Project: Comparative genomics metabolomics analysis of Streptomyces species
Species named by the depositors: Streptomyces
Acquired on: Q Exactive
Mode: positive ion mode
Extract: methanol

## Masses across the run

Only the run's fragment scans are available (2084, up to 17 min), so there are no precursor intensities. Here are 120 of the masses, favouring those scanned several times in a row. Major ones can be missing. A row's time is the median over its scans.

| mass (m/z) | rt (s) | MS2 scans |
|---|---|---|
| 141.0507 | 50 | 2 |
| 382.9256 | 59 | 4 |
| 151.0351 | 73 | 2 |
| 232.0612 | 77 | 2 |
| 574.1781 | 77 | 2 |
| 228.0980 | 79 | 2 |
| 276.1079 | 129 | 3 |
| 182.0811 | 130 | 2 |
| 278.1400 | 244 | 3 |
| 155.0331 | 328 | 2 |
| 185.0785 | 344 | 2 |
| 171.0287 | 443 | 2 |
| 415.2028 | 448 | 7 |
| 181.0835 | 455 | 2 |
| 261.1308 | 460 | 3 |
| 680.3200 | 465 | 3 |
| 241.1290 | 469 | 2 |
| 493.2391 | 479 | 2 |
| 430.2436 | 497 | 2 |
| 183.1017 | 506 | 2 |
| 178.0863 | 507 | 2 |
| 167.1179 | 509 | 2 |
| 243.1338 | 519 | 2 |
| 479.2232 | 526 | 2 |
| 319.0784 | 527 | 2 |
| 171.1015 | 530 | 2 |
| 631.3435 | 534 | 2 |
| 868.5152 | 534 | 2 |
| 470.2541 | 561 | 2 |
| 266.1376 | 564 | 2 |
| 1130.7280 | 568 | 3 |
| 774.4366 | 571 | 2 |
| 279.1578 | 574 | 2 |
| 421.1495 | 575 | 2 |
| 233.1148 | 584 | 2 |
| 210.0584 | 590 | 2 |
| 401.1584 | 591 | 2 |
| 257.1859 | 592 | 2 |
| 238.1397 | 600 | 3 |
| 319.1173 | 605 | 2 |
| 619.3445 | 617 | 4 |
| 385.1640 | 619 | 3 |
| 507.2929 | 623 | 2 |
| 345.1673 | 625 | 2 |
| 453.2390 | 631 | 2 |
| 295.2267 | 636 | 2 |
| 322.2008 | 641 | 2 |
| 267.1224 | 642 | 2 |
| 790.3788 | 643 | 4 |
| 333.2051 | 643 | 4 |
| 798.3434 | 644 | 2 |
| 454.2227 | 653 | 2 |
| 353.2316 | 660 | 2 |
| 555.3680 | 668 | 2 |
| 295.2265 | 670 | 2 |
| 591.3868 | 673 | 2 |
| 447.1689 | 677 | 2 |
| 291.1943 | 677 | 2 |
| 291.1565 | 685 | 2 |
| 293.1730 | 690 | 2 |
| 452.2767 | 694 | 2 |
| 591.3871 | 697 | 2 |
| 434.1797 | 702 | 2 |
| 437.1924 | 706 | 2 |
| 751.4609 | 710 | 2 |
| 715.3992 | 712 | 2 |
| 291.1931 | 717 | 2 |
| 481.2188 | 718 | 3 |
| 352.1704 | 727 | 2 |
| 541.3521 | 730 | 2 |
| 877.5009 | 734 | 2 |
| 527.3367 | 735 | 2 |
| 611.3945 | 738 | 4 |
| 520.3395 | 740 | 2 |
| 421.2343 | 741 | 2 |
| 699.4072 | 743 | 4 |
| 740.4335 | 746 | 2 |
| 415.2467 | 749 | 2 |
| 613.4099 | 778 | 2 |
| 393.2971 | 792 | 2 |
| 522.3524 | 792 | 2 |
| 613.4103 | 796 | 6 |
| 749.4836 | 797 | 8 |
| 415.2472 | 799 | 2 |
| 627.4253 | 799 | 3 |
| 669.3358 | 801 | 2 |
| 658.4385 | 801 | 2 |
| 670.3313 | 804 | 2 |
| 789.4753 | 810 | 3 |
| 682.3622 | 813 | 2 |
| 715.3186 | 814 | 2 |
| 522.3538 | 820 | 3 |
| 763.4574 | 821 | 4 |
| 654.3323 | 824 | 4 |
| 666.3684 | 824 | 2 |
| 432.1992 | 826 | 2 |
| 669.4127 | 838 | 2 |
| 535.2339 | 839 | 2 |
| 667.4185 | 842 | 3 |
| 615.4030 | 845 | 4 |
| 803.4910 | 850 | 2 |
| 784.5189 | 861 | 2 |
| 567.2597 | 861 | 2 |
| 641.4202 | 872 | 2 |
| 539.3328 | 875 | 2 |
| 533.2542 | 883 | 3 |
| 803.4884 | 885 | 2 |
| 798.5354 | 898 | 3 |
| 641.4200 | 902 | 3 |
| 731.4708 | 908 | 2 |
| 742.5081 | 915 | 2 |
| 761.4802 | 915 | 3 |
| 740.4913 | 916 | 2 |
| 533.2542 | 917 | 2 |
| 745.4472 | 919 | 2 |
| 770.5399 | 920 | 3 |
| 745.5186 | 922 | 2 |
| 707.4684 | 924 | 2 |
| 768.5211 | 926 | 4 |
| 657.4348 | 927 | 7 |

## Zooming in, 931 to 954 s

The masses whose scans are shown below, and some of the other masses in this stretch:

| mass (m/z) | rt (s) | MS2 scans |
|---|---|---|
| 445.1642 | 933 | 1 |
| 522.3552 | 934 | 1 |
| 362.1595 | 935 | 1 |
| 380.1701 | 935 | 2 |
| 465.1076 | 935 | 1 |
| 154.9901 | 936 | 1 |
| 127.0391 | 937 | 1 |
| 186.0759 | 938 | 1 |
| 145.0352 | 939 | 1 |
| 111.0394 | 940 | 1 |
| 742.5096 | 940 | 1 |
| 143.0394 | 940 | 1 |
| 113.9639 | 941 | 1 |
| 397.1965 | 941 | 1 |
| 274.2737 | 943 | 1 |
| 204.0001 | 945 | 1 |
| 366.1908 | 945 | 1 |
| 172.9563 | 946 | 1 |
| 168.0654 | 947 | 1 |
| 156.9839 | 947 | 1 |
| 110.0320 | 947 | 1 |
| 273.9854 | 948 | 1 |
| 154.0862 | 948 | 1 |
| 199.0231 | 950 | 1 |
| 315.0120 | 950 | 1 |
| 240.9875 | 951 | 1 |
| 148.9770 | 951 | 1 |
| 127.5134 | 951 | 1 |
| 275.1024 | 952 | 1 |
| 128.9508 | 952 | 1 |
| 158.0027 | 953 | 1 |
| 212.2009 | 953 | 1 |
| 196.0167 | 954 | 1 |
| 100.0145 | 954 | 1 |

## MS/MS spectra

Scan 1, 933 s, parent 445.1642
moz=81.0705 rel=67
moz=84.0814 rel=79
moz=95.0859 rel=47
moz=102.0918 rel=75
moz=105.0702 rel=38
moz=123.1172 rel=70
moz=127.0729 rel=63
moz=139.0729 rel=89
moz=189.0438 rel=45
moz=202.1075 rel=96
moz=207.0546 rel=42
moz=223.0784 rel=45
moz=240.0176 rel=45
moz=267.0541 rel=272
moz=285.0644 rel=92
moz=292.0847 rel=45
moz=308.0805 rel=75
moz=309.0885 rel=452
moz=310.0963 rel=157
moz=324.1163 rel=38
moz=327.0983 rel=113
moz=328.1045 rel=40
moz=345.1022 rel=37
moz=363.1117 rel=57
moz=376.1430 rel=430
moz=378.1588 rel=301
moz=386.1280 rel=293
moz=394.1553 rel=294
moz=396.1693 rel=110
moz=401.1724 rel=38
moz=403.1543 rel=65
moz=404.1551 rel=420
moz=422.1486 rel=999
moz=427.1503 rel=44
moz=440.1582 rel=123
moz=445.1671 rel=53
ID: Small ions: 123.1172 C9H15+, 102.0918 C5H12NO+, 84.0814 C5H10N+, 81.0705 C6H9+.

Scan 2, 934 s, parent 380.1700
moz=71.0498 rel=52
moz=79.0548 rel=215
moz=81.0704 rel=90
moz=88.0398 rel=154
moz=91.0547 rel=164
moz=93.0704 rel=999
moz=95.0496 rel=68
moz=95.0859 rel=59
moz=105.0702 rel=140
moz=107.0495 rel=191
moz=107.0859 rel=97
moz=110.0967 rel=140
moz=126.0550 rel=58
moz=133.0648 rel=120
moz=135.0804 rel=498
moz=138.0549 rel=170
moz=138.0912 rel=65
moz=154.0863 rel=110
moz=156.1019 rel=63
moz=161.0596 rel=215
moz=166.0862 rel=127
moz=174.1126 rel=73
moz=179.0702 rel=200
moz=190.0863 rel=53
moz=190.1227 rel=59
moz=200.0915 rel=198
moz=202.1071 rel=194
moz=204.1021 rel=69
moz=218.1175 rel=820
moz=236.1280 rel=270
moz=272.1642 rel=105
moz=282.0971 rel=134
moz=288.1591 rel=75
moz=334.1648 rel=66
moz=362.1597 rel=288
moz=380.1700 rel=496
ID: Likely formula C19H25NO7 ([M+H]+, ion C19H26NO7+). (p = 0.79).
Annotated peaks: 380.1700 C19H26NO7+ (precursor) | 362.1597 C19H24NO6+ | 334.1648 C18H24NO5+ | 282.0971 C13H16NO6+ | 236.1280 C13H18NO3+ | 218.1175 C13H16NO2+ | 204.1021 C12H14NO2+ | 202.1071 C9H16NO4+ | 200.0915 C9H14NO4+ | 190.1227 C12H16NO+ | 190.0863 C11H12NO2+ | 179.0702 C10H11O3+ | 174.1126 C8H16NO3+ | 166.0862 C9H12NO2+ | 161.0596 C10H9O2+ | 156.1019 C8H14NO2+ | 154.0863 C8H12NO2+ | 138.0912 C8H12NO+ | 138.0549 C7H8NO2+ | 135.0804 C9H11O+ | 133.0648 C9H9O+ | 126.0550 C6H8NO2+ | 110.0967 C7H12N+ | 107.0859 C8H11+ | 107.0495 C7H7O+ | 105.0702 C8H9+ | 95.0859 C7H11+ | 95.0496 C6H7O+ | 93.0704 C7H9+ | 91.0547 C7H7+ | 88.0398 C3H6NO2+ | 81.0704 C6H9+ | 79.0548 C6H7+ | 71.0498 C4H7O+

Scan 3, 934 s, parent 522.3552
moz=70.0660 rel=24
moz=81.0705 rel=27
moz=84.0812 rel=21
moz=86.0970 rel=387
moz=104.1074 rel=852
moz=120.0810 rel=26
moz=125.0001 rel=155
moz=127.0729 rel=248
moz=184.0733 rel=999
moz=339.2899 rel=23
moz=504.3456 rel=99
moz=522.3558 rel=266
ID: Fragments are those of a lysophosphatidylcholine. Mass fits LPC 18:1, C26H52NO7P, as [M+H]+. Double-bond position and branching are not determined.
Annotated peaks: 522.3558 C26H53NO7P+ (precursor) | 504.3456 C26H51NO6P+ | 184.0733 C5H15NO4P+ | 125.0001 C2H6O4P+ | 104.1074 C5H14NO+ | 86.0970 C5H12N+

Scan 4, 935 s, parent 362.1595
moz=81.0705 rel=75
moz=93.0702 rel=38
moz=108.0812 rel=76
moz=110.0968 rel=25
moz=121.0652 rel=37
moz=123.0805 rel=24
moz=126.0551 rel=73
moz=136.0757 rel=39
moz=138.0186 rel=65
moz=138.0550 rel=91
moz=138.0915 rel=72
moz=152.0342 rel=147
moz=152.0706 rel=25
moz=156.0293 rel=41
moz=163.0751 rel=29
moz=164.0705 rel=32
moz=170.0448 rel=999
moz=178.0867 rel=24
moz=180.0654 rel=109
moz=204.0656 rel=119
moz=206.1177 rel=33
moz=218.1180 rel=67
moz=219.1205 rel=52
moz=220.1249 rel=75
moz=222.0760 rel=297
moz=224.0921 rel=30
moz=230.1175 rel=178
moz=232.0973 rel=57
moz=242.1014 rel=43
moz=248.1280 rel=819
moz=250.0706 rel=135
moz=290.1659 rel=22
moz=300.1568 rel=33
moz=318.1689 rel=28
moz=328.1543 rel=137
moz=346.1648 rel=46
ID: Ion formula C19H24NO6+; adduct and structure open. (p = 0.93).
Annotated peaks: 248.1280 C14H18NO3+ | 232.0973 C13H14NO3+ | 230.1175 C14H16NO2+ | 222.0760 C11H12NO4+ | 218.1180 C13H16NO2+ | 204.0656 C11H10NO3+ | 180.0654 C9H10NO3+ | 170.0448 C7H8NO4+ | 156.0293 C6H6NO4+ | 152.0342 C7H6NO3+ | 138.0915 C8H12NO+ | 138.0550 C7H8NO2+ | 138.0186 C6H4NO3+ | 126.0551 C6H8NO2+ | 108.0812 C7H10N+ | 81.0705 C6H9+

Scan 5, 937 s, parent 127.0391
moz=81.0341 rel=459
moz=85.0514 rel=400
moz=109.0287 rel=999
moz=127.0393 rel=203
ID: Ion formula C6H7O3+; adduct and structure open. (p = 1.00). Class: Phenols.
Annotated peaks: 127.0393 C6H7O3+ (precursor) | 109.0287 C6H5O2+ | 81.0341 C5H5O+

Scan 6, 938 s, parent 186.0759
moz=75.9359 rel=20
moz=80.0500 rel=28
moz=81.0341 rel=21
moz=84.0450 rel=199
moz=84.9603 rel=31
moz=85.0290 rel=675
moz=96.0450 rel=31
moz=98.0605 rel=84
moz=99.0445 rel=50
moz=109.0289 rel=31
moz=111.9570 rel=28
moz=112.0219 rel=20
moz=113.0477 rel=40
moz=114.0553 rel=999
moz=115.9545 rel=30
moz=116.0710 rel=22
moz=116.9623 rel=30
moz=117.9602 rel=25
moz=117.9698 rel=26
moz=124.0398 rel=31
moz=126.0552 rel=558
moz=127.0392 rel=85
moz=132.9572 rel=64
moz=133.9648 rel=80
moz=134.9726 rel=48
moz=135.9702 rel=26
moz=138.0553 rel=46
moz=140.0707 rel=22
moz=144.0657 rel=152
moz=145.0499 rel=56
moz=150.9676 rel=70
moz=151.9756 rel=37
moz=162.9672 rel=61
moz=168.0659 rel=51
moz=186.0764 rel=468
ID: Ion formula C8H12NO4+; adduct and structure open. (p = 1.00).
Annotated peaks: 186.0764 C8H12NO4+ (precursor) | 168.0659 C8H10NO3+ | 145.0499 C6H9O4+ | 144.0657 C6H10NO3+ | 138.0553 C7H8NO2+ | 127.0392 C6H7O3+ | 126.0552 C6H8NO2+ | 114.0553 C5H8NO2+ | 99.0445 C5H7O2+ | 98.0605 C5H8NO+ | 85.0290 C4H5O2+ | 84.0450 C4H6NO+

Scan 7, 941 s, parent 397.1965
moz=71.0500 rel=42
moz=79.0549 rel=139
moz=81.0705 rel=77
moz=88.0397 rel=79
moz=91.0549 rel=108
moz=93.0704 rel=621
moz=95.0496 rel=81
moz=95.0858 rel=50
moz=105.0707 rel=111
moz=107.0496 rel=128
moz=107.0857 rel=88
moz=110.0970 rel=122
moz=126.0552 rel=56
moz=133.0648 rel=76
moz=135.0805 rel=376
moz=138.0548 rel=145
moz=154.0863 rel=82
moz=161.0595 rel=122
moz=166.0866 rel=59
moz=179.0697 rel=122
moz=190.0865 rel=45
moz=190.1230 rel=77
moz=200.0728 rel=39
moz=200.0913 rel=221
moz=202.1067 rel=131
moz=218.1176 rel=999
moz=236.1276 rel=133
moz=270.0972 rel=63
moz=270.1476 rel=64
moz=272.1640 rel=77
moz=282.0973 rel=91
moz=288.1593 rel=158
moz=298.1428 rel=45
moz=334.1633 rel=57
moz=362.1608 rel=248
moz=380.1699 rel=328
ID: Likely formula C19H25NO7 ([M+NH4]+, ion C19H29N2O7+). (p = 0.86).
Annotated peaks: 362.1608 C19H24NO6+ | 288.1593 C17H22NO3+ | 282.0973 C13H16NO6+ | 270.0972 C12H16NO6+ | 218.1176 C13H16NO2+ | 200.0913 C9H14NO4+ | 190.1230 C12H16NO+ | 190.0865 C11H12NO2+ | 166.0866 C9H12NO2+ | 161.0595 C10H9O2+ | 154.0863 C8H12NO2+ | 138.0548 C7H8NO2+ | 135.0805 C9H11O+ | 133.0648 C9H9O+ | 126.0552 C6H8NO2+ | 110.0970 C7H12N+ | 107.0857 C8H11+ | 107.0496 C7H7O+ | 105.0707 C8H9+ | 95.0858 C7H11+ | 95.0496 C6H7O+ | 93.0704 C7H9+ | 91.0549 C7H7+ | 88.0397 C3H6NO2+ | 81.0705 C6H9+ | 79.0549 C6H7+ | 71.0500 C4H7O+

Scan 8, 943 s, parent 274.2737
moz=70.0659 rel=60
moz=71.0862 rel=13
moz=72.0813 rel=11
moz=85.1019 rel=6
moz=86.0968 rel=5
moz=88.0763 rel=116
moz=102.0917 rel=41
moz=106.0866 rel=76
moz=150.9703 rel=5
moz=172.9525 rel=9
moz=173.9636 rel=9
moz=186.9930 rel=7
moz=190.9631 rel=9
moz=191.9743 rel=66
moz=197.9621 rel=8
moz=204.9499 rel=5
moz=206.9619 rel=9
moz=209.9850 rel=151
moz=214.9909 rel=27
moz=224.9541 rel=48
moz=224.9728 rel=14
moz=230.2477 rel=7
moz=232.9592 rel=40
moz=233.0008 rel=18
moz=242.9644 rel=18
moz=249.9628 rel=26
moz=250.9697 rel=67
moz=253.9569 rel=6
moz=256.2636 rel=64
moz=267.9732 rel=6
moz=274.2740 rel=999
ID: Best ion formula, uncertain: C16H36NO2+.

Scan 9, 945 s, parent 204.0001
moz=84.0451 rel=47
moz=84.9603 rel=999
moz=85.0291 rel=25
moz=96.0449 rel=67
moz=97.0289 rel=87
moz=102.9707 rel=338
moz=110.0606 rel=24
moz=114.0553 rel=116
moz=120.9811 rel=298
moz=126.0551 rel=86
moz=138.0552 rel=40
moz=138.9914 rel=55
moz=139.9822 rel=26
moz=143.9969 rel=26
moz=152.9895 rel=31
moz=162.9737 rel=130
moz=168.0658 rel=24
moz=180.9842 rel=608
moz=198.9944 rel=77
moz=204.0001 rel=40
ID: Likely inorganic or metal-containing ion. (p = 0.80)

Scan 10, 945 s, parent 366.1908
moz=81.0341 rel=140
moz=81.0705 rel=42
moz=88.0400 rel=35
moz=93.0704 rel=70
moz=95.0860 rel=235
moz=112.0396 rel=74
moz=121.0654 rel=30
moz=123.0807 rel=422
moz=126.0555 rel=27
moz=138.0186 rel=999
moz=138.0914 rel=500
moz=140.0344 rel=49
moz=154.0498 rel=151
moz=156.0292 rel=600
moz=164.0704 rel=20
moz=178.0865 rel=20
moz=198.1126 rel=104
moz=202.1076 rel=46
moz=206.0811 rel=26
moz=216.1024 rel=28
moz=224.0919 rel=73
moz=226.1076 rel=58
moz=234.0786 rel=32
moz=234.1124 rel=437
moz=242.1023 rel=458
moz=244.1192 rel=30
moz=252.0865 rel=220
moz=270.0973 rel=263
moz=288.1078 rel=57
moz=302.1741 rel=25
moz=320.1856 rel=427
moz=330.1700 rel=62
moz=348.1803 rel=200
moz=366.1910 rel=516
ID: Likely formula C19H27NO6 ([M+H]+, ion C19H28NO6+). (p = 0.98).
Annotated peaks: 366.1910 C19H28NO6+ (precursor) | 348.1803 C19H26NO5+ | 330.1700 C19H24NO4+ | 320.1856 C18H26NO4+ | 270.0973 C12H16NO6+ | 252.0865 C12H14NO5+ | 242.1023 C11H16NO5+ | 234.1124 C13H16NO3+ | 226.1076 C11H16NO4+ | 224.0919 C11H14NO4+ | 202.1076 C9H16NO4+ | 198.1126 C10H16NO3+ | 156.0292 C6H6NO4+ | 154.0498 C7H8NO3+ | 140.0344 C6H6NO3+ | 138.0914 C8H12NO+ | 138.0186 C6H4NO3+ | 123.0807 C8H11O+ | 112.0396 C5H6NO2+ | 95.0860 C7H11+ | 93.0704 C7H9+ | 81.0705 C6H9+ | 81.0341 C5H5O+
Candidates for C19H27NO6 [M+H]+, with the chance of each: Harzianic acid, CCCC=CC=CC(O)=C1C(=O)C(CC(O)(C(=O)O)C(C)C)N(C)C1=O: 45% | not listed: 55%

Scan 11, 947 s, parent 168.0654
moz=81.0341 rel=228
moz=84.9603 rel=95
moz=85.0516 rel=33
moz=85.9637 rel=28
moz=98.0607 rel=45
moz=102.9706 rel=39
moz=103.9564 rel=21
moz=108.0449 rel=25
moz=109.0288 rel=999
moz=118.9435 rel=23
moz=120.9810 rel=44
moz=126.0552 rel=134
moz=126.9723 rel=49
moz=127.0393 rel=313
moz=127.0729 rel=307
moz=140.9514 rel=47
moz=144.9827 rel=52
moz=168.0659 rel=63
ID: Ion formula C8H10NO3+; adduct and structure open. (p = 0.99).
Annotated peaks: 168.0659 C8H10NO3+ (precursor) | 127.0393 C6H7O3+ | 126.0552 C6H8NO2+ | 109.0288 C6H5O2+ | 98.0607 C5H8NO+ | 81.0341 C5H5O+

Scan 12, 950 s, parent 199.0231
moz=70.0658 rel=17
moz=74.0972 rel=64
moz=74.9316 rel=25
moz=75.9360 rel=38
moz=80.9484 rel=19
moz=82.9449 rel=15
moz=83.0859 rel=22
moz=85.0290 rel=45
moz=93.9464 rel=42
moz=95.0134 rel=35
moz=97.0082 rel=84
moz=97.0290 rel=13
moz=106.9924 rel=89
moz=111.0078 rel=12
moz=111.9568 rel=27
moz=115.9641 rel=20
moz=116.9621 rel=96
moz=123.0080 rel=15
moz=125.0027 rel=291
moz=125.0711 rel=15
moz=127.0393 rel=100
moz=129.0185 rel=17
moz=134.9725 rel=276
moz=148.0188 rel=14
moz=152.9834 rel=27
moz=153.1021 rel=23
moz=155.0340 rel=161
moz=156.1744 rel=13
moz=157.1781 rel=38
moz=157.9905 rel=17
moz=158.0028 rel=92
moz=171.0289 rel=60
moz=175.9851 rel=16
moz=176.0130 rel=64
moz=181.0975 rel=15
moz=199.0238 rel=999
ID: Ion formula C8H7O6+; adduct and structure open. This scan alone may not settle the call.

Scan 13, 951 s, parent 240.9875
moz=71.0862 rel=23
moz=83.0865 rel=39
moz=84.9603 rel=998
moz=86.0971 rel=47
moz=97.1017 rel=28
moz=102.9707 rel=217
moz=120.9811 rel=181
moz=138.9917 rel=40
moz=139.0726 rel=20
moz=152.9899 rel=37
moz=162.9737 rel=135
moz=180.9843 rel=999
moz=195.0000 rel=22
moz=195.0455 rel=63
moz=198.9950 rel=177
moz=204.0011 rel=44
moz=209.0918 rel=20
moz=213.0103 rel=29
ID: Likely inorganic or metal-containing ion. (p = 0.80)

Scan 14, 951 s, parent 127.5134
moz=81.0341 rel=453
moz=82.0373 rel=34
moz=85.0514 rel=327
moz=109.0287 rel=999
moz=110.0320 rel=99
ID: No confident match or formula.

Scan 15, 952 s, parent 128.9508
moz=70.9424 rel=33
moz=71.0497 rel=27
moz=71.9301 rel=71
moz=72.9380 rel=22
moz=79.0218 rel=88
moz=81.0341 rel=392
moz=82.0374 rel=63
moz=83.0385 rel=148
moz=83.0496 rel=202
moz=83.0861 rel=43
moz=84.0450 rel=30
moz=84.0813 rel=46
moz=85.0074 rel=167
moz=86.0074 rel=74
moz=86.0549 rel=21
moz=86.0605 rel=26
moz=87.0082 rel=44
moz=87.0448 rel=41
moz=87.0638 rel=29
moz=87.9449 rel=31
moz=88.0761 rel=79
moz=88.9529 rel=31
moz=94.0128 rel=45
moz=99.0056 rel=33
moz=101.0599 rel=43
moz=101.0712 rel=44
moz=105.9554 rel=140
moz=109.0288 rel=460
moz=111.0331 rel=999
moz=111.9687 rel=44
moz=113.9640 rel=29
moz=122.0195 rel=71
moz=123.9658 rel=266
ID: No annotation.

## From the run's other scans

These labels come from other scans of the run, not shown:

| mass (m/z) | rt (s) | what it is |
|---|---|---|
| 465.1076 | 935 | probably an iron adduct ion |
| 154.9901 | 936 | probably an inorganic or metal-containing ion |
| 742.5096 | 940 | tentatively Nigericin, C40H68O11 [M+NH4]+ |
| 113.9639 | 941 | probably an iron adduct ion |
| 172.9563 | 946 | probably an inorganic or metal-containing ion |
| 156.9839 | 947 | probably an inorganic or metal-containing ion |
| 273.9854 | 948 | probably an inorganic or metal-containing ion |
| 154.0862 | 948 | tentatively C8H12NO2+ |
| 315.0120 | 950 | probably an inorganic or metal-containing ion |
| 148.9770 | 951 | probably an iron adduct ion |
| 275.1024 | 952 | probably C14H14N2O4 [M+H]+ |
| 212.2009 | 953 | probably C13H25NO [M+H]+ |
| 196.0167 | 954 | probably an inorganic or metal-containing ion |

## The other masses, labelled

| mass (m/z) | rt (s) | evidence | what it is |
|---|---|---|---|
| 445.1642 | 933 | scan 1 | unknown |
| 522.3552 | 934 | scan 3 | LPC 18:1, C26H52NO7P [M+H]+ |
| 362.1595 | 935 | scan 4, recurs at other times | C19H24NO6+ (perhaps background, or a peak's tail) |
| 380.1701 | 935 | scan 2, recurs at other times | probably C19H25NO7 [M+H]+ (perhaps background, or a peak's tail) |
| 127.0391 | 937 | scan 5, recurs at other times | C6H7O3+ (perhaps background, or a peak's tail) |
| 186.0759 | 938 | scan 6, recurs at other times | C8H12NO4+ (perhaps background, or a peak's tail) |
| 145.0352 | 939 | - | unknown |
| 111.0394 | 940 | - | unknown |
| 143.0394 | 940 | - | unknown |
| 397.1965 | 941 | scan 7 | probably C19H25NO7 [M+NH4]+ |
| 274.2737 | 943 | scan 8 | tentatively C16H36NO2+ |
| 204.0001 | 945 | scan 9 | probably an inorganic or metal-containing ion |
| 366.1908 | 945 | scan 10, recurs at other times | probably C19H27NO6 [M+H]+ (perhaps background, or a peak's tail) |
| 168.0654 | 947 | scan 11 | C8H10NO3+ |
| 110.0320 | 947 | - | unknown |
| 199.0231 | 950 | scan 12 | probably C8H7O6+ |
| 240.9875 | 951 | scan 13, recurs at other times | probably an inorganic or metal-containing ion (perhaps background, or a peak's tail) |
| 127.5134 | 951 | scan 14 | unknown |
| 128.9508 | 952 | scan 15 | unknown |
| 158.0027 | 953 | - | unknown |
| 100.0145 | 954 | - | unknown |